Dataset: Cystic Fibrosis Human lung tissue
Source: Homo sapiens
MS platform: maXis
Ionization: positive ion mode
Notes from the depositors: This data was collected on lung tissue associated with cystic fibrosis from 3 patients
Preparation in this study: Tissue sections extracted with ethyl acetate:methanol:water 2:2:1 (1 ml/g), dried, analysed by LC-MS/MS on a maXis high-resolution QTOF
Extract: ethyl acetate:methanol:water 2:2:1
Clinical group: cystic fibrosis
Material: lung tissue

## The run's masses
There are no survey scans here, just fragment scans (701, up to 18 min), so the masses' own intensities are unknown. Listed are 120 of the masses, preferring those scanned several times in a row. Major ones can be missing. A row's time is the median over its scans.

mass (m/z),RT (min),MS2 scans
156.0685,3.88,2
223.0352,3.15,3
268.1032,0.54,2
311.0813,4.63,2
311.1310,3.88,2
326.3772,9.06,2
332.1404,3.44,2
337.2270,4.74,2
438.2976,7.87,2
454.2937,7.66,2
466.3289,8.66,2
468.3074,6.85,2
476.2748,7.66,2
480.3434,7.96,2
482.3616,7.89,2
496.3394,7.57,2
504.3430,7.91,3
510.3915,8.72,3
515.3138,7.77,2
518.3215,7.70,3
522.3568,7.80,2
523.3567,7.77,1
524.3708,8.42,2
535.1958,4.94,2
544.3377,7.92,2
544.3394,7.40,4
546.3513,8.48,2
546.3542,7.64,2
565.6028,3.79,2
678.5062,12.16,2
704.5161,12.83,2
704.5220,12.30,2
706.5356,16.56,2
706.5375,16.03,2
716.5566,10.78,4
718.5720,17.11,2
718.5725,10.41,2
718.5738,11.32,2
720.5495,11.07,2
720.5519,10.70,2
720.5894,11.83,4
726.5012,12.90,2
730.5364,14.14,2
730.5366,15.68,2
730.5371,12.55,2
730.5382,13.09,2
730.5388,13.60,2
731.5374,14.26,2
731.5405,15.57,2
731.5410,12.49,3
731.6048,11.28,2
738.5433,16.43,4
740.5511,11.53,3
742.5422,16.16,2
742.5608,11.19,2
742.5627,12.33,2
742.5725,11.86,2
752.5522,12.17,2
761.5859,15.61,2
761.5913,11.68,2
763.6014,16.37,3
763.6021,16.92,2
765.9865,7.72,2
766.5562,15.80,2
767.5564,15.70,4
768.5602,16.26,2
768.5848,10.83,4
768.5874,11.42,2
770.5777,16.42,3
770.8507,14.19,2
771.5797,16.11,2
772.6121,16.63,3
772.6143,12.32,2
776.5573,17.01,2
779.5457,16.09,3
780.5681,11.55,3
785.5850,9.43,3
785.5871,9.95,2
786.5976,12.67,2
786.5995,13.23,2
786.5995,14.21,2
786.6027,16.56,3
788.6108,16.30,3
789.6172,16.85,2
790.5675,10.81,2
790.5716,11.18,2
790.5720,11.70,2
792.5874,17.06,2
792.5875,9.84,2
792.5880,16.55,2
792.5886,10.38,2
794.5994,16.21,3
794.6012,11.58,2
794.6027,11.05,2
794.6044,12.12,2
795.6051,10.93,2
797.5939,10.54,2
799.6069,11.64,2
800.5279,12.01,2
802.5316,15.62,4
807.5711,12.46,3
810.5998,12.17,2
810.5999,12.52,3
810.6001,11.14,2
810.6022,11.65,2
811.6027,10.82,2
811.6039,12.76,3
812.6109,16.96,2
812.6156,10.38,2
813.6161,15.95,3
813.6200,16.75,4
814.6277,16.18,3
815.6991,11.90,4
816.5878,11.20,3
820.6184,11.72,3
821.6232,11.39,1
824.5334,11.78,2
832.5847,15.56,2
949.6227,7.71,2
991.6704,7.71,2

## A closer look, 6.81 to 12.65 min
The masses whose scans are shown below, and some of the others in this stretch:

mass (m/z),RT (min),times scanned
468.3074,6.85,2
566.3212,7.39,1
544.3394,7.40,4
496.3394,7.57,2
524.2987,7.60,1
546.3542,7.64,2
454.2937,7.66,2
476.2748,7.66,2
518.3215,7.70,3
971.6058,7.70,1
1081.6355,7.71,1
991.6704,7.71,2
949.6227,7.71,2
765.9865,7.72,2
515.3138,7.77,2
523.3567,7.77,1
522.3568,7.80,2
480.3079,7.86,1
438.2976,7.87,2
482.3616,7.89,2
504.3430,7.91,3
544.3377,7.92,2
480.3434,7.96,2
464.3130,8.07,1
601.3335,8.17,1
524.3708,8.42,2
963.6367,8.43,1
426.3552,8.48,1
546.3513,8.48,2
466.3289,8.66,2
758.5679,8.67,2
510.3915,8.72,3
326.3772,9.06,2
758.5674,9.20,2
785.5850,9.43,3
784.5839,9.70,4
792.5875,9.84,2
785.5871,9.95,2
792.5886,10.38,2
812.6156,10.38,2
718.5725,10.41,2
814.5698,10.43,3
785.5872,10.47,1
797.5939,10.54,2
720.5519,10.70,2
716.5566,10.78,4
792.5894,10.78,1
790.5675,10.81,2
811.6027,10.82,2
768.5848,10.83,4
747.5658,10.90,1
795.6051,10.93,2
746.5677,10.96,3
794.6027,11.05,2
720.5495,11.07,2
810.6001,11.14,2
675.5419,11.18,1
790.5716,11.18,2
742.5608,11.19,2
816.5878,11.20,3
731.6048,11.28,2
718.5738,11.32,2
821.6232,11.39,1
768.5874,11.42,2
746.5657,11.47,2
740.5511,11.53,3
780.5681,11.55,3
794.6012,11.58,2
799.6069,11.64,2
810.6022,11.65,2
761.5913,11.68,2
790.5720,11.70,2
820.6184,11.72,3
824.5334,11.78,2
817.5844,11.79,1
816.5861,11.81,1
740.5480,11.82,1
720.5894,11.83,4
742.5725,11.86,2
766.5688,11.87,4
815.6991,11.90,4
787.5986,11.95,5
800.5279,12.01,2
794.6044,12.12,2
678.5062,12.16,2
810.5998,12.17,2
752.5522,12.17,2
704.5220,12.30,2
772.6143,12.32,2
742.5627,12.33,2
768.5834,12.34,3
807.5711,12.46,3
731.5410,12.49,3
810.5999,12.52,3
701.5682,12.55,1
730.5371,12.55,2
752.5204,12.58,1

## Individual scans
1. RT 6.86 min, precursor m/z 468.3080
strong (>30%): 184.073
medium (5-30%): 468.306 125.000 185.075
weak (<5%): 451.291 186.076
The ion is C22H47NO7P+. (p = 1.00) Likely class: Glycerophospholipids.

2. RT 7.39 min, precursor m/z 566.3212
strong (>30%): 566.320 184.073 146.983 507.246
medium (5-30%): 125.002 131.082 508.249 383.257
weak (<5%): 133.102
The ion is C28H50NNaO7P+. (p = 1.00). Likely class: Glycerophospholipids.
Assigned peaks:
  133.102: C10H13+
  507.246: C25H41NaO7P+ loss of C3H9N
  566.320: C28H50NNaO7P+ (precursor)

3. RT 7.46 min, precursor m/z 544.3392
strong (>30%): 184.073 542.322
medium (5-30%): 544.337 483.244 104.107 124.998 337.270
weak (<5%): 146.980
Probably LPC 20:4, C28H50NO7P, as [M+H]+. (p = 0.72).
Assigned peaks:
  104.107: C5H14NO+
  337.270: C21H37O3+
  544.337: C28H51NO7P+ (precursor)

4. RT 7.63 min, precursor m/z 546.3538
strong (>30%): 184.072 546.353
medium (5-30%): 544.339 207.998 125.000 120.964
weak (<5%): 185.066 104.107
lysophosphatidylcholine; LPC 20:3; C28H52NO7P; [M+H]+. Double-bond position and branching are not determined.
Assigned peaks:
  104.107: C5H14NO+
  207.998: C5H7NO6P+
  546.353: C28H53NO7P+ (precursor)

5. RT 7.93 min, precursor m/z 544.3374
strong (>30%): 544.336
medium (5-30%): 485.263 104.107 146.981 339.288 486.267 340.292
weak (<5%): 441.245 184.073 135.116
Ion C26H52NNaO7P+, likely [M+Na]+ of C26H52NO7P; structure open. (p = 0.97). Likely class: Glycerophospholipids.
Assigned peaks:
  104.107: C5H14NO+
  135.116: C10H15+
  485.263: C23H43NaO7P+ loss of C3H9N
  544.336: C26H52NNaO7P+ (precursor)

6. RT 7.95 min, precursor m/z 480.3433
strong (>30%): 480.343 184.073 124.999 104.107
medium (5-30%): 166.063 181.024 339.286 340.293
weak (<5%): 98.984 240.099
Ion C24H51NO6P+, likely [M+H]+ of C24H50NO6P; structure open. (p = 0.96). Likely class: Glycerophospholipids.
Assigned peaks:
  98.984: H4O4P+
  104.107: C5H14NO+
  166.063: C5H13NO3P+
  181.024: C5H10O5P+
  339.286: C21H39O3+
  480.343: C24H51NO6P+ (precursor)

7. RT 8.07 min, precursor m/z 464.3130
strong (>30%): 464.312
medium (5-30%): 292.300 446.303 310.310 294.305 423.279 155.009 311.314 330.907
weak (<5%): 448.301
Lipid LPE O-18:2 (C23H46NO6P, [M+H]+); chains and positions are not fixed. (p = 0.91).
Assigned peaks:
  155.009: C3H8O5P+
  292.300: C20H38N+ loss of C3H9O6P
  310.310: C20H40NO+ loss of C3H7O5P
  446.303: C23H45NO5P+ loss of H2O
  464.312: C23H47NO6P+ (precursor)

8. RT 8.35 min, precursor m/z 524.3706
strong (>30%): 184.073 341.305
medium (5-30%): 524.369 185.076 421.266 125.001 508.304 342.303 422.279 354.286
The ion is C26H55NO7P+. (p = 1.00). Likely class: Glycerophospholipids.
Assigned peaks:
  341.305: C21H41O3+ loss of C5H14NO4P
  421.266: C21H42O6P+ loss of C5H13NO
  422.279: C24H41NO3P+
  524.369: C26H55NO7P+ (precursor)

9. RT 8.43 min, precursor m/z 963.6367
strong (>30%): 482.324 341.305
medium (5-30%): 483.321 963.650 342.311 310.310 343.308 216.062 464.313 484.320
The ion is C46H97N2O14P2+. (p = 0.95). Likely class: Glycerophospholipids.
Assigned peaks:
  216.062: C5H15NO6P+
  310.310: C20H40NO+
  963.650: C46H97N2O14P2+ (precursor)

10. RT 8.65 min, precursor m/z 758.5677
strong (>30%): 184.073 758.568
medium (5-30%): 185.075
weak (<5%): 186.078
Lipid PC 34:2 (C42H80NO8P, [M+H]+); chains and positions are not fixed. (p = 0.97)

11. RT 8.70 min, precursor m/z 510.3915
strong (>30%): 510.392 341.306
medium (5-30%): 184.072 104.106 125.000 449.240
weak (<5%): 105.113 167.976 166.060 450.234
Ion C26H57NO6P+, likely [M+H]+ of C26H56NO6P; structure open. (p = 0.97). Likely class: Glycerophospholipids.
Assigned peaks:
  104.106: C5H14NO+
  341.306: C21H41O3+
  510.392: C26H57NO6P+ (precursor)

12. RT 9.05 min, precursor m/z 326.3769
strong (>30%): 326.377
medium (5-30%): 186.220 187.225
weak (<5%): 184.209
[M]+ of C22H48N: Didecyl-dimethylammonium, CCCCCCCCCC[N+](C)(C)CCCCCCCCCC, or an isomer much like it. (p = 0.96). Likely class: Organonitrogen compounds.
Assigned peaks:
  186.220: C12H28N+ loss of C10H20
  326.377: C22H48N+ (precursor)

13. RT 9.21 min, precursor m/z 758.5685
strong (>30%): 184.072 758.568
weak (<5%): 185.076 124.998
Lipid: PC 34:2 (C42H80NO8P, [M+H]+). Sum composition; the individual chains are not resolved.

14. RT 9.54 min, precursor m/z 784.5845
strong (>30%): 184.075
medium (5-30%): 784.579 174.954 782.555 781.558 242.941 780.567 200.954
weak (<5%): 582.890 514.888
Ion C44H83NO8P+, likely [M+H]+ of C44H82NO8P; structure open. (p = 0.98) Likely class: Glycerophospholipids.

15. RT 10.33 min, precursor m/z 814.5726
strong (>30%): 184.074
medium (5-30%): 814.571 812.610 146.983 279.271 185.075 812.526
The ion is C46H82NNaO7P+. (p = 0.93) Likely class: Glycerophospholipids. Another ion of the same compound would help confirm this.

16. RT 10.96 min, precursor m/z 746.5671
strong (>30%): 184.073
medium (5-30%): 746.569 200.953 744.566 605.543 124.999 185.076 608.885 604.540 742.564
The ion is C41H81NO8P+. (p = 1.00). Likely class: Glycerophospholipids.
Assigned peaks:
  604.540: C35H75NO4P+ loss of C6H6O4

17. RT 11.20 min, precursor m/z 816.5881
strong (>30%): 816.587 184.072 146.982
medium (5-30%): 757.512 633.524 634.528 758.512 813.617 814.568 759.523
Ion formula probably C46H84NNaO7P+. (p = 0.77). Likely class: Glycerophospholipids.
Assigned peaks:
  757.512: C43H75NaO7P+ loss of C3H9N
  758.512: C42H74NNaO7P+ loss of C4H10
  759.523: C43H77NaO7P+ loss of C3H7N
  816.587: C46H84NNaO7P+ (precursor)

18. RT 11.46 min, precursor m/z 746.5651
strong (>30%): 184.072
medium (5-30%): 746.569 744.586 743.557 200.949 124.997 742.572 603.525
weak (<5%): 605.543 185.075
Ion C41H81NO8P+, likely [M+H]+ of C41H80NO8P; structure open. (p = 1.00) Likely class: Glycerophospholipids.

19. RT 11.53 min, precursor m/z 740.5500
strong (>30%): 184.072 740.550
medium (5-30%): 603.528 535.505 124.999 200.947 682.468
Ion formula probably C40H80NNaO7P+. Another ion of the same compound would help confirm this. (p = 0.55)

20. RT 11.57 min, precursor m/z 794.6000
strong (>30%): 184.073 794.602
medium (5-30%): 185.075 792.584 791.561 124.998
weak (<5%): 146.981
Ion formula probably C46H85NO7P+. (p = 0.63) Likely class: Glycerophospholipids.

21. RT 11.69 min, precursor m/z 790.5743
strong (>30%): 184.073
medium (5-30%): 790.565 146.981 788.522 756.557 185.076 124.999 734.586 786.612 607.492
Probably PC O-38:7, C46H80NO7P, as [M+H]+. (p = 0.73)

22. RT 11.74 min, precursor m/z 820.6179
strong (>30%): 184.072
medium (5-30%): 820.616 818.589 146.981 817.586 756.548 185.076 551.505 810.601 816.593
Lipid PC O-40:6 (C48H86NO7P, [M+H]+); chains and positions are not fixed. This scan alone may not settle the call. (p = 0.91)

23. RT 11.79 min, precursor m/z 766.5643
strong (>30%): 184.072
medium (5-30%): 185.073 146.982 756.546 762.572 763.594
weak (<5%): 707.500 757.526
Ion C40H81NO10P+, likely [M+H]+ of C40H80NO10P; structure open. (p = 0.87) Likely class: Glycerophospholipids.

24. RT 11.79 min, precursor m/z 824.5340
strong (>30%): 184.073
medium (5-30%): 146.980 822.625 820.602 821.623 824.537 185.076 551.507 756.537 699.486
Ion formula probably C45H79NO10P+. (p = 0.52)

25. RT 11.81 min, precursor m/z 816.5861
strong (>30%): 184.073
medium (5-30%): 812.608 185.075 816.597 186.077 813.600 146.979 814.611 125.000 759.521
The ion is C46H84NNaO7P+. (p = 0.94). Likely class: Glycerophospholipids. Another ion of the same compound would help confirm this.
Assigned peaks:
  759.521: C43H77NaO7P+ loss of C3H7N

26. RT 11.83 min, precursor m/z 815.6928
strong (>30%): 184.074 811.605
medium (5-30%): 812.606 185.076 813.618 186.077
Tentatively the lipid SM 42:1;O2 (C47H95N2O6P, [M+H]+). This scan alone may not settle the call. (p = 0.56)

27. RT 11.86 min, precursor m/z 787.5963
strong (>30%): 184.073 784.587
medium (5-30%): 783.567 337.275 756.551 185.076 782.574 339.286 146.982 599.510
Ion formula probably C43H84N2O8P+.
Assigned peaks:
  339.286: C21H39O3+
  756.551: C42H79NO8P+ loss of CH5N

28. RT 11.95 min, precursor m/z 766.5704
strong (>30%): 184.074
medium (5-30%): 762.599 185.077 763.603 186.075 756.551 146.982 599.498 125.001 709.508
The ion is C44H81NO7P+. (p = 0.96). Likely class: Glycerophospholipids. This scan alone may not settle the call.
Assigned peaks:
  186.075: C8H12NO4+

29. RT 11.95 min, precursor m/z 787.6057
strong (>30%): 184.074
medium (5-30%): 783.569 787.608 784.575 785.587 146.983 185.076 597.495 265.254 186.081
Ion formula probably C44H85NO8P+. (p = 0.85) Likely class: Glycerophospholipids. The selected precursor is its M+1 isotope peak.

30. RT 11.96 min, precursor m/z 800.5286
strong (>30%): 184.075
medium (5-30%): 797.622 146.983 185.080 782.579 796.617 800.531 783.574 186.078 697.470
Ion C46H75NO8P+, likely [M+H]+ of C46H74NO8P; structure open. (p = 0.91) Likely class: Glycerophospholipids.

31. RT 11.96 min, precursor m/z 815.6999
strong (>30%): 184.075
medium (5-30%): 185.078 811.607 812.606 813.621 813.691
Ion C47H96N2O6P+, likely [M+H]+ of C47H95N2O6P; structure open. This scan alone may not settle the call. (p = 0.88)

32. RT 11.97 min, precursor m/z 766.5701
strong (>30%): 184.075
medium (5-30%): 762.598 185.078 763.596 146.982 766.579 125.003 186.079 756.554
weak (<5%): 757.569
The ion is C44H81NO7P+. (p = 0.97) Likely class: Glycerophospholipids. This scan alone may not settle the call.

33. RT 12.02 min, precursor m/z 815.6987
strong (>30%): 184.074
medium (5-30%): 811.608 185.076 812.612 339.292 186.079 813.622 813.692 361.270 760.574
Ion C47H96N2O6P+, likely [M+H]+ of C47H95N2O6P; structure open. This scan alone may not settle the call. (p = 0.87)

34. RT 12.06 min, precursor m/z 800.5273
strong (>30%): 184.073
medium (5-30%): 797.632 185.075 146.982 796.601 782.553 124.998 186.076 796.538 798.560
Ion C46H75NO8P+, likely [M+H]+ of C46H74NO8P; structure open. (p = 0.83) Likely class: Glycerophospholipids. This scan alone may not settle the call.

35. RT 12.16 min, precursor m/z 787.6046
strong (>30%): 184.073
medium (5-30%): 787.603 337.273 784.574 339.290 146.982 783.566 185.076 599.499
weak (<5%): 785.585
The ion is C44H85NO8P+. (p = 0.94) Likely class: Glycerophospholipids. The selected precursor is its M+1 isotope peak.

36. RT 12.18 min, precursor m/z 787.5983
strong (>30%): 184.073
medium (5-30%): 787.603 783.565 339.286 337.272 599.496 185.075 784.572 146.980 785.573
Ion formula probably C44H85NO8P+. (p = 0.86) Likely class: Glycerophospholipids. The selected precursor is its M+1 isotope peak.

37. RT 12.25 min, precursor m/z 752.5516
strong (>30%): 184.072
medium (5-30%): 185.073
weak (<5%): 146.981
Ion formula probably C43H79NO7P+. This scan alone may not settle the call. (p = 0.54)

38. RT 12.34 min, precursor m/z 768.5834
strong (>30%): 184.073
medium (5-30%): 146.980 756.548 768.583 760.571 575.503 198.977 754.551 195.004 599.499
Probably PC O-36:4, C44H82NO7P, as [M+H]+. This scan alone may not settle the call. (p = 0.81).
Assigned peaks:
  195.004: C5H8O6P+
  575.503: C37H67O4+ loss of C7H16NO3P
  599.499: C39H67O4+
  768.583: C44H83NO7P+ (precursor)

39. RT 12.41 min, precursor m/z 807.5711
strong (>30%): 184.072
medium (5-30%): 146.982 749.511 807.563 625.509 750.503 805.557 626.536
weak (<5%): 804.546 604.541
Probably PC 38:6, C46H80NO8P, as [M+H]+. The selected precursor is its M+1 isotope peak. (p = 0.73)

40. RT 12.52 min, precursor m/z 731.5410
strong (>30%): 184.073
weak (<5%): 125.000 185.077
Ion formula probably C40H77NO8P+. The selected precursor is its M+1 isotope peak. (p = 0.85)

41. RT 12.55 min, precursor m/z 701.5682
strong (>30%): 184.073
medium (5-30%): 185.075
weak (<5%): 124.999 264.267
Tentative formulas, best first: C39H77N2O8+ 0.12.

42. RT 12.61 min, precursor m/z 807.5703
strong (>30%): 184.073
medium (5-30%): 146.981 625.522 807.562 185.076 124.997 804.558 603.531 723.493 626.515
Probably PC 38:6, C46H80NO8P, as [M+H]+. The selected precursor is its M+1 isotope peak. (p = 0.73)

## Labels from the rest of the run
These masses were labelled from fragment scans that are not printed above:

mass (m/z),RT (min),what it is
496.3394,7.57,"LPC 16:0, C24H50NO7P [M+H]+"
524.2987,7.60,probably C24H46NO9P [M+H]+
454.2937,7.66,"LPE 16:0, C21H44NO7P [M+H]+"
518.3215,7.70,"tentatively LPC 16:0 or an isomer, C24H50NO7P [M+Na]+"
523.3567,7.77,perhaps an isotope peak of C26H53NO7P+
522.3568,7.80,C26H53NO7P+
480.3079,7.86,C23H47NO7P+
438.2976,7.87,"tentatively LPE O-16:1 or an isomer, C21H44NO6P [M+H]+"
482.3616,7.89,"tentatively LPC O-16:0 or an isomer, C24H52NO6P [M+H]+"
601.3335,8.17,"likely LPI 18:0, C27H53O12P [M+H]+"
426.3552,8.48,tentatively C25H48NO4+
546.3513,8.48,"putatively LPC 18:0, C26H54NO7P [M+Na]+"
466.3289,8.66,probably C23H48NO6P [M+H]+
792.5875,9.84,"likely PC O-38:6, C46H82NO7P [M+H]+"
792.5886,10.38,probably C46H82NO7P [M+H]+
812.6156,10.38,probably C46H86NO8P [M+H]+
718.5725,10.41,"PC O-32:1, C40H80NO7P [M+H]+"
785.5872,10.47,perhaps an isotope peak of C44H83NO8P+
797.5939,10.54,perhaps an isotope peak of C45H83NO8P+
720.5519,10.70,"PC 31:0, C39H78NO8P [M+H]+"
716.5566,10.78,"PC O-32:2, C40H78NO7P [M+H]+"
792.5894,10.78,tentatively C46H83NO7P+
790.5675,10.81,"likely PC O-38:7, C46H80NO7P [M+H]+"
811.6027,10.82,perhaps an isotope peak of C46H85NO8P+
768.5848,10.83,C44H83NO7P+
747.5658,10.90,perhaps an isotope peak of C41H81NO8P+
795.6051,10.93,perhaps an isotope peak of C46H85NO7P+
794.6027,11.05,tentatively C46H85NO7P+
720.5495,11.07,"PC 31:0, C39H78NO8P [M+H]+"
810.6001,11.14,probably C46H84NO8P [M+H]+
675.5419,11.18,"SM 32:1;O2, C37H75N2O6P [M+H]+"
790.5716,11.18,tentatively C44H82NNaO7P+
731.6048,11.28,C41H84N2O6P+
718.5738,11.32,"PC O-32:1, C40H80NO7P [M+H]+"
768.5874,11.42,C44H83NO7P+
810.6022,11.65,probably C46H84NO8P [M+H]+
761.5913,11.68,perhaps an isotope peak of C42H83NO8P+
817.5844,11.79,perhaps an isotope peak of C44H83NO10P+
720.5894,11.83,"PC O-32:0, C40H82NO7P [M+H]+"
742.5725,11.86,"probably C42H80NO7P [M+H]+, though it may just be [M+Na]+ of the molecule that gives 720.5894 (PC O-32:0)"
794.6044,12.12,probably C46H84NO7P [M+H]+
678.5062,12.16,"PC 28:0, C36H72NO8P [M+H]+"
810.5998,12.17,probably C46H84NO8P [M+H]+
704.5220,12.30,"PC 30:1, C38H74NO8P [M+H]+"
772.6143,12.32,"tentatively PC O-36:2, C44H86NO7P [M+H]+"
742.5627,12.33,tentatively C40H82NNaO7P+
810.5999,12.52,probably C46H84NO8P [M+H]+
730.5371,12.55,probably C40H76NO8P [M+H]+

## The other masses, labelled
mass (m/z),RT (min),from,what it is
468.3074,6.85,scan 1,C22H47NO7P+
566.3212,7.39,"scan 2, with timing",probably [M+Na]+ of the molecule that gives 544.3394 (likely LPC 20:4)
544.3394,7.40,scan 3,"likely LPC 20:4, C28H50NO7P [M+H]+"
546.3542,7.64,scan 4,"LPC 20:3, C28H52NO7P [M+H]+"
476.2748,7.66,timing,probably [M+Na]+ of the molecule that gives 454.2937 (LPE 16:0)
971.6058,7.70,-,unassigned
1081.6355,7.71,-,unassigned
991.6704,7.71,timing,probably [2M+H]+ of the molecule that gives 518.3215 (tentatively LPC 16:0 or an isomer)
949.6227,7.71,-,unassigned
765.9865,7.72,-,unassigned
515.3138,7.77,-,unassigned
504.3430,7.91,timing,probably [M+Na]+ of the molecule that gives 482.3616 (tentatively LPC O-16:0 or an isomer)
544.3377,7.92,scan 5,probably C26H52NO7P [M+Na]+
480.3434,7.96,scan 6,probably C24H50NO6P [M+H]+
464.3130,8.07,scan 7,"LPE O-18:2, C23H46NO6P [M+H]+"
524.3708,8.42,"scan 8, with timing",probably [M+H]+ of the molecule that gives 546.3513 (putatively LPC 18:0)
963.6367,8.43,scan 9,C46H97N2O14P2+
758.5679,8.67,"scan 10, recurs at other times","PC 34:2, C42H80NO8P [M+H]+ (perhaps background, or a peak's tail)"
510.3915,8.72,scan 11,probably C26H56NO6P [M+H]+
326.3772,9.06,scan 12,"Didecyl-dimethylammonium or an isomer, C22H48N [M]+, usually a lab contaminant"
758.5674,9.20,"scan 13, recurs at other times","PC 34:2, C42H80NO8P [M+H]+ (perhaps background, or a peak's tail)"
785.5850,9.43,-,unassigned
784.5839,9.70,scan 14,probably C44H82NO8P [M+H]+
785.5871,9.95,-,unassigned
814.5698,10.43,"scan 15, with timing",probably [M+Na]+ of the molecule that gives 792.5886 (C46H82NO7P)
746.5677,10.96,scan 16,C41H81NO8P+
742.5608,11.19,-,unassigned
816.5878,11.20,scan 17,tentatively C46H84NNaO7P+
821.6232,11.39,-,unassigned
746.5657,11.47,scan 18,probably C41H80NO8P [M+H]+
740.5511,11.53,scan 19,tentatively C40H80NNaO7P+
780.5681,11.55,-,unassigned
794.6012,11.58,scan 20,tentatively C46H85NO7P+
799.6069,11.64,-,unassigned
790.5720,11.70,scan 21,"likely PC O-38:7, C46H80NO7P [M+H]+"
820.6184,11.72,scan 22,"likely PC O-40:6, C48H86NO7P [M+H]+"
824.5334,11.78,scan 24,tentatively C45H79NO10P+
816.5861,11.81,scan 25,probably C46H84NNaO7P+
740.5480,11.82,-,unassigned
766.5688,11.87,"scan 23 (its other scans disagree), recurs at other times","probably C40H80NO10P [M+H]+ (perhaps background, or a peak's tail)"
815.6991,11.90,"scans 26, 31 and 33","tentatively SM 42:1;O2, C47H95N2O6P [M+H]+"
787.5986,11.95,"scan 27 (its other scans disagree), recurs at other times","tentatively C43H84N2O8P+ (perhaps background, or a peak's tail)"
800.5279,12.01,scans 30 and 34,probably C46H74NO8P [M+H]+
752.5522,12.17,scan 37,tentatively C43H79NO7P+
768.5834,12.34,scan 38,"likely PC O-36:4, C44H82NO7P [M+H]+"
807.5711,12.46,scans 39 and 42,perhaps an isotope peak of C46H81NO8P+
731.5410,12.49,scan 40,perhaps an isotope peak of C40H77NO8P+
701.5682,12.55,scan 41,unassigned
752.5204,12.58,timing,probably [M+Na]+ of the molecule that gives 730.5371 (C40H76NO8P)

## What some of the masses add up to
- At 7.40 min, 2 masses probably come from one molecule, likely LPC 20:4 (C28H50NO7P): 544.3394 [M+H]+ and 566.3212 [M+Na]+.
- At 7.66 min, 2 masses probably come from one molecule, LPE 16:0 (C21H44NO7P): 454.2937 [M+H]+ and 476.2748 [M+Na]+.
- At 7.70 min, 2 masses probably come from one molecule, tentatively LPC 16:0 or an isomer (C24H50NO7P): 518.3215 [M+Na]+ and 991.6704 [2M+H]+.
- At 7.89 min, 2 masses probably come from one molecule, tentatively LPC O-16:0 or an isomer (C24H52NO6P): 482.3616 [M+H]+ and 504.3430 [M+Na]+.
- At 8.48 min, 2 masses probably come from one molecule, putatively LPC 18:0 (C26H54NO7P): 546.3513 [M+Na]+ and 524.3708 [M+H]+.
- At 10.38 min, 2 masses probably come from one molecule, C46H82NO7P: 792.5886 [M+H]+ and 814.5698 [M+Na]+.
- At 12.55 min, 2 masses probably come from one molecule, C40H76NO8P: 730.5371 [M+H]+ and 752.5204 [M+Na]+.